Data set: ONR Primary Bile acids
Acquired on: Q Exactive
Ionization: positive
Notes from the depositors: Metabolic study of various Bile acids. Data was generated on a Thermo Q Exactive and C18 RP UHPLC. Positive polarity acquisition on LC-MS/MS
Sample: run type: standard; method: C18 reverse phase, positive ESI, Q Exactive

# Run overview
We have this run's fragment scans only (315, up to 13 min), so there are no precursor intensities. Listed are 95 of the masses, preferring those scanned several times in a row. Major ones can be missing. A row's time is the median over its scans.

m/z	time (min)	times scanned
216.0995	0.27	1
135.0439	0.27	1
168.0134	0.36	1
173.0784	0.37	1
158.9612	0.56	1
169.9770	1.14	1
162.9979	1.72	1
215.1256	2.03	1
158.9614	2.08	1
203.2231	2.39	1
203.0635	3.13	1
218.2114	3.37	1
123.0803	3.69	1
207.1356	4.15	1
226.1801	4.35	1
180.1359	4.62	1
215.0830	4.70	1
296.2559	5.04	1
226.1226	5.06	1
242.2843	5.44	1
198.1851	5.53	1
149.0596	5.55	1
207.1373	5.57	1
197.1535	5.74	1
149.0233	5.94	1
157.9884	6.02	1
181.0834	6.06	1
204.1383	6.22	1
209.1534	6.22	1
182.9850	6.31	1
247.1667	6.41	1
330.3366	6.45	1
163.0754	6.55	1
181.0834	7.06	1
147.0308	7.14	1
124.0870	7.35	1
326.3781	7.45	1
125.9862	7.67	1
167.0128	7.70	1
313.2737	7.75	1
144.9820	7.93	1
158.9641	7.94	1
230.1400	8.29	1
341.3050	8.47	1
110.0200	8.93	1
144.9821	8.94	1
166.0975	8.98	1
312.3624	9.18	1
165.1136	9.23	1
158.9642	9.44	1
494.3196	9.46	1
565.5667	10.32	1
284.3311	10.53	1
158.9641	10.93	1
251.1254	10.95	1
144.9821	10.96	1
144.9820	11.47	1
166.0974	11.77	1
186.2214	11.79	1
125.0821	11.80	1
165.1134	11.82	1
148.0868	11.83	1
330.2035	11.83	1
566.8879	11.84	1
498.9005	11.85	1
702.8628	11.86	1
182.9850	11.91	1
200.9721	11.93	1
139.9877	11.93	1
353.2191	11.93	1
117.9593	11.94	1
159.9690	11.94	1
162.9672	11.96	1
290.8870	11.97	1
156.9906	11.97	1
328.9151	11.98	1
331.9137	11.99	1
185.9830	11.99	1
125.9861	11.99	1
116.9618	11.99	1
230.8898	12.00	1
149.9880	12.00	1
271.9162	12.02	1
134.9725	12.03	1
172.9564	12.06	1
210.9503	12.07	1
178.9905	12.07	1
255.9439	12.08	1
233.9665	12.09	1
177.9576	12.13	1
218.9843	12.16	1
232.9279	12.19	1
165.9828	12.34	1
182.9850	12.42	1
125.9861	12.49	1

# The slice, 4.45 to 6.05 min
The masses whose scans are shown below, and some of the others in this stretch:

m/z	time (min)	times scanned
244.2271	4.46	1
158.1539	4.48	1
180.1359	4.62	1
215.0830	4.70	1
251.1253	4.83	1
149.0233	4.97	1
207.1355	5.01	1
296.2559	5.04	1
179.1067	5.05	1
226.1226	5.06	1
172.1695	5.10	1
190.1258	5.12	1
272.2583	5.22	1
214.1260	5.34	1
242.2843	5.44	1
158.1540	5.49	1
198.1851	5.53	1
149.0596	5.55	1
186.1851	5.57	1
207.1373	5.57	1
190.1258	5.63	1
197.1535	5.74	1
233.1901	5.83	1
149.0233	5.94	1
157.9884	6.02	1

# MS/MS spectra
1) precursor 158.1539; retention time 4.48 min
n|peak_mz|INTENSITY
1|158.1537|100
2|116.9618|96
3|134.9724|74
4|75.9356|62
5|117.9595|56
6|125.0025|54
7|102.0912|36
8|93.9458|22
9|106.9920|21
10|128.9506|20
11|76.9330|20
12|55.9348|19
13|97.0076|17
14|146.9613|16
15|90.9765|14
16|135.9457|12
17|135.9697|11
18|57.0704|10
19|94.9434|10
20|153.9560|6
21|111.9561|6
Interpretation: Tentative composition C9H20NO+. Some main peaks are unassigned, so the spectrum may be mixed.

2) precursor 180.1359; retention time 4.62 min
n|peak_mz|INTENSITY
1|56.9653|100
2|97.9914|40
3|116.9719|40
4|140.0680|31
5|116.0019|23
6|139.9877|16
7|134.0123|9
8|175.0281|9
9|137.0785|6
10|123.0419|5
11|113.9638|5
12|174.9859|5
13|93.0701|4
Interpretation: Composition C9H19NNaO+; not identified further. Another ion of the same compound would help confirm this. Some main peaks are unassigned, so the spectrum may be mixed.

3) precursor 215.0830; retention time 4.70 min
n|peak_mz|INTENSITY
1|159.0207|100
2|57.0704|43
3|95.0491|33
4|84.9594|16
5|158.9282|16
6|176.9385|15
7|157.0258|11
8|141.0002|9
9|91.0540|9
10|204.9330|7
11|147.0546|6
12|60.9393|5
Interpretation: Tentative composition C10H16O3P+. This spectrum alone may not be enough to confirm it.
Chance of each structure for C10H15O3P [M+H]+: tert-butyl(phenoxy)phosphinic acid, CC(C)(C)P(=O)(O)Oc1ccccc1, p=10% | (2-tert-butylphenyl) dihydrogen phosphite, CC(C)(C)c1ccccc1OP(O)O, p=3% | none of these, p=87%
Peak assignments: m/z 57.0704 C4H9+ | m/z 91.0540 C7H7+ | m/z 159.0207 C6H8O3P+ (C4H8 lost)

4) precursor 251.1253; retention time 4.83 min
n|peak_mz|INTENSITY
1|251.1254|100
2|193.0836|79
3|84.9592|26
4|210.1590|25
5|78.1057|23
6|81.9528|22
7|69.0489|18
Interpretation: Tentative composition C12H20NaO4+.

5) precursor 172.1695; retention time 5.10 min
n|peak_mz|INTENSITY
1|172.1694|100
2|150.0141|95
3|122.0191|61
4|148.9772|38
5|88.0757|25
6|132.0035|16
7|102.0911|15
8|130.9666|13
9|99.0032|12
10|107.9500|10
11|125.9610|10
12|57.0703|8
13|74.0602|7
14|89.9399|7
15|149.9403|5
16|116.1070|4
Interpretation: Ion C10H22NO+, likely [M+H]+ of C10H21NO; structure open. Some main peaks are unassigned, so the spectrum may be mixed.

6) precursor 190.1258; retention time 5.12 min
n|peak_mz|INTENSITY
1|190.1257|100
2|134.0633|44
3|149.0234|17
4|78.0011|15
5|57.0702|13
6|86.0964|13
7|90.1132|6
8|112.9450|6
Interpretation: Ion C9H20NOS+, likely [M+H]+ of C9H19NOS; structure open.
Peak assignments: m/z 57.0702 C4H9+ | m/z 78.0011 CH4NOS+ | m/z 86.0964 C5H12N+ | m/z 134.0633 C5H12NOS+ (C4H8 lost) | m/z 190.1257 C9H20NOS+ (precursor)

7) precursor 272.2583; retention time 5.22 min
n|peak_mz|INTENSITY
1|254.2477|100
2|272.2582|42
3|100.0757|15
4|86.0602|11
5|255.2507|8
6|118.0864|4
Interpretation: Ion C16H34NO2+, likely [M+H]+ of C16H33NO2; structure open.
Chance of each structure for C16H33NO2 [M+H]+: CCCCCCCCCCCCN1CCOC(O)C1 (in silico), p=11% | none of these, p=89%
Peak assignments: m/z 86.0602 C4H8NO+ | m/z 100.0757 C5H10NO+ | m/z 118.0864 C5H12NO2+ | m/z 254.2477 C16H32NO+ (H2O lost) | m/z 272.2582 C16H34NO2+ (precursor)

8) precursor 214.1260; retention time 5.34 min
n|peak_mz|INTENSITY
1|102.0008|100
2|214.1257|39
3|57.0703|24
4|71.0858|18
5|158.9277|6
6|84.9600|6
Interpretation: C11H19NOS, seen as [M+H]+; assigned to Octhilinone, CCCCCCCCn1sccc1=O.
Chance of each structure for C11H19NOS [M+H]+: Octhilinone, CCCCCCCCn1sccc1=O, p=96% | none of these, p=4%
Peak assignments: m/z 57.0703 C4H9+ (*CCCC) | m/z 71.0858 C5H11+ (*CCCCC) | m/z 102.0008 C3H4NOS+ | m/z 214.1257 C11H20NOS+ (precursor)

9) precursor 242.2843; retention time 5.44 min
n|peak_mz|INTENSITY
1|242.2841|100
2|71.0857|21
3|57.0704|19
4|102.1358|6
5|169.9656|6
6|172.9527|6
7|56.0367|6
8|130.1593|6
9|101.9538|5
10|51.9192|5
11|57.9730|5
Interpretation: Composition C16H36N+; not identified further. Class: Organonitrogen compounds. A better scan would help confirm this.
Peak assignments: m/z 57.0704 C4H9+ | m/z 71.0857 C5H11+ | m/z 130.1593 C8H20N+ | m/z 242.2841 C16H36N+ (precursor)

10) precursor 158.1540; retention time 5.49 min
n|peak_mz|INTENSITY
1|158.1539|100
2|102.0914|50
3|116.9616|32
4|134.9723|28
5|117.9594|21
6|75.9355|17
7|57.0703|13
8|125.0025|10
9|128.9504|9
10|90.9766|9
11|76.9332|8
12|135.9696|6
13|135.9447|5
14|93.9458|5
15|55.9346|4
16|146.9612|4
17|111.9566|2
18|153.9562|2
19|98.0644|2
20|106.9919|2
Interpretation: Ion C9H20NO+, likely [M+H]+ of C9H19NO; structure open.

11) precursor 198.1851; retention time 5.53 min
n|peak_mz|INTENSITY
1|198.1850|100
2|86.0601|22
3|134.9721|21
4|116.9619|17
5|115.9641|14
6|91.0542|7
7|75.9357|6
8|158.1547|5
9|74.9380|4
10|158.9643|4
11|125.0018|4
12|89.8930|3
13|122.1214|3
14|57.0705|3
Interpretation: Ion C12H24NO+, likely [M+H]+ of C12H23NO; structure open.

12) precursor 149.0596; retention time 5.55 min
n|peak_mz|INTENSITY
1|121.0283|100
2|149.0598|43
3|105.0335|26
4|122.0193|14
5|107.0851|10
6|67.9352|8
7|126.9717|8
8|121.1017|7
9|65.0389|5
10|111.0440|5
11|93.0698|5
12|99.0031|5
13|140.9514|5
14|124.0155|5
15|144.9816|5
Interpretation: Composition C9H9O2+; not identified further. A better scan would help confirm this.
Chance of each structure for C9H10O3 [M+H-H2O]+: 4-ethoxybenzoic acid, CCOc1ccc(C(=O)O)cc1, p=7% | Ethyl salicylate, CCOC(=O)c1ccccc1O, p=3% | none of these, p=90%
Peak assignments: m/z 65.0389 C5H5+ (C4H4O2 lost) | m/z 93.0698 C7H9+ (C2O2 lost) | m/z 105.0335 C7H5O+ (C2H4O lost) | m/z 111.0440 C6H7O2+ (C3H2 lost) | m/z 121.0283 C7H5O2+ (C2H4 lost) | m/z 149.0598 C9H9O2+ (precursor)

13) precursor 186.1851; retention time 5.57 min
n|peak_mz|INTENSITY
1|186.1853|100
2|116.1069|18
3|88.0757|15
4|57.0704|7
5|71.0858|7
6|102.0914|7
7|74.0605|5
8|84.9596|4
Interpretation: Ion C11H24NO+, likely [M+H]+ of C11H23NO; structure open.
Peak assignments: m/z 57.0704 C4H9+ | m/z 71.0858 C5H11+ | m/z 74.0605 C3H8NO+ | m/z 88.0757 C4H10NO+ (C7H14 lost) | m/z 102.0914 C5H12NO+ (C6H12 lost) | m/z 116.1069 C6H14NO+ (C5H10 lost) | m/z 186.1853 C11H24NO+ (precursor)

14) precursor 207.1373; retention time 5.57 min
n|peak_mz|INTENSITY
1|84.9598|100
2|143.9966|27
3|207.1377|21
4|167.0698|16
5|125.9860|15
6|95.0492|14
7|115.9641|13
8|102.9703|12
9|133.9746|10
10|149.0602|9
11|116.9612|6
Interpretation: Tentative composition C13H19O2+. A better scan would help confirm this. Some main peaks are unassigned, so the spectrum may be mixed.

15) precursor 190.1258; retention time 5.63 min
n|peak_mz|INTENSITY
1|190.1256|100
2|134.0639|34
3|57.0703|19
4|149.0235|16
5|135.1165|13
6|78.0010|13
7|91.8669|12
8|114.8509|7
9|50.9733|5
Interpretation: Tentative composition C9H20NOS+. This spectrum alone may not be enough to confirm it.
Peak assignments: m/z 57.0703 C4H9+ | m/z 78.0010 CH4NOS+ | m/z 134.0639 C5H12NOS+ (C4H8 lost) | m/z 190.1256 C9H20NOS+ (precursor)

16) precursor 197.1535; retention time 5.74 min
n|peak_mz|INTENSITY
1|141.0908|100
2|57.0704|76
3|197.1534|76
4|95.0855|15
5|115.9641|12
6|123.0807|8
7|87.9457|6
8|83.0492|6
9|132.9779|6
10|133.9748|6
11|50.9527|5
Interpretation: Ion C12H21O2+, likely [M+H]+ of C12H20O2; structure open.
Chance of each structure for C12H20O2 [M+H]+: 2-tert-butyl-5,5-dimethylcyclohexane-1,3-dione, CC1(C)CC(=O)C(C(C)(C)C)C(=O)C1, p=44% | 5,5-dimethyl-3-(2-methylpropoxy)cyclohex-2-en-1-one, CC(C)COC1=CC(=O)CC(C)(C)C1, p=6% | none of these, p=50%
Peak assignments: m/z 57.0704 C4H9+ | m/z 83.0492 C5H7O+ | m/z 95.0855 C7H11+ | m/z 123.0807 C8H11O+ (C4H10O lost) | m/z 141.0908 C8H13O2+ (C4H8 lost) | m/z 197.1534 C12H21O2+ (precursor)

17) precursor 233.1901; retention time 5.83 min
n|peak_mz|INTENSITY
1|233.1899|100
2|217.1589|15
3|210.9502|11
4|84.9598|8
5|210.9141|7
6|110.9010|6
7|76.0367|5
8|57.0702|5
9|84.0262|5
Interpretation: Tentative composition C16H25O+.

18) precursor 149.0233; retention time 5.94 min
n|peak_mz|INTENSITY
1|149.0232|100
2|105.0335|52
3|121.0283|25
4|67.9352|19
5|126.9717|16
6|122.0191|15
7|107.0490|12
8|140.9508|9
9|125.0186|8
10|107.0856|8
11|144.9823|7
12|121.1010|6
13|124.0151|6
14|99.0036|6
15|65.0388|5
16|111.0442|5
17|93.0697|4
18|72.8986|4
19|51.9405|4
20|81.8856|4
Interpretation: Composition C8H5O3+; not identified further.

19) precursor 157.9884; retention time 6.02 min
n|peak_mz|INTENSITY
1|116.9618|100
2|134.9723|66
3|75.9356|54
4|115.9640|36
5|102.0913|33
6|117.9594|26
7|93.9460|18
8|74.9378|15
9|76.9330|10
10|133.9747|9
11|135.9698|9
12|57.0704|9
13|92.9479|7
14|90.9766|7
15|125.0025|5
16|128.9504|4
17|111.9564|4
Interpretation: Reads as inorganic or metal-containing ion.

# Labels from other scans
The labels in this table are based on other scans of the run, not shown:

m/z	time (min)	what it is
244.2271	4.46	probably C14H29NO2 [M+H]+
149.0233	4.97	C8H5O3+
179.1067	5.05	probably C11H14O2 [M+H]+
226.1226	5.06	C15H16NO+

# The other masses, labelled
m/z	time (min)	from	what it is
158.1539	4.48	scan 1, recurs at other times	tentatively C9H20NO+ (the spectrum may be mixed) (perhaps background, or a peak's tail)
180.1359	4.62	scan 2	probably C9H19NNaO+ (the spectrum may be mixed)
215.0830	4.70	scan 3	tentatively C10H16O3P+
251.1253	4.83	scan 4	tentatively C12H20NaO4+
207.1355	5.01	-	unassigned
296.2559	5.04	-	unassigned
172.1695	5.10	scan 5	probably C10H21NO [M+H]+ (the spectrum may be mixed)
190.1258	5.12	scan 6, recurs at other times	probably C9H19NOS [M+H]+ (perhaps background, or a peak's tail)
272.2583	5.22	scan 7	probably C16H33NO2 [M+H]+
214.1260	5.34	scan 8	Octhilinone, C11H19NOS [M+H]+, usually a lab contaminant
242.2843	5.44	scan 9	probably C16H36N+
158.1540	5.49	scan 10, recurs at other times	probably C9H19NO [M+H]+ (perhaps background, or a peak's tail)
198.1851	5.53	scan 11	probably C12H23NO [M+H]+
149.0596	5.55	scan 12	probably C9H9O2+
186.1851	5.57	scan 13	probably C11H23NO [M+H]+
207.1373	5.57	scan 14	tentatively C13H19O2+ (the spectrum may be mixed)
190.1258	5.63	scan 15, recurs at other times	tentatively C9H20NOS+ (perhaps background, or a peak's tail)
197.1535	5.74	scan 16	probably C12H20O2 [M+H]+
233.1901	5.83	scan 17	tentatively C16H25O+
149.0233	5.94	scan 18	probably C8H5O3+
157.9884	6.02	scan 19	probably an inorganic or metal-containing ion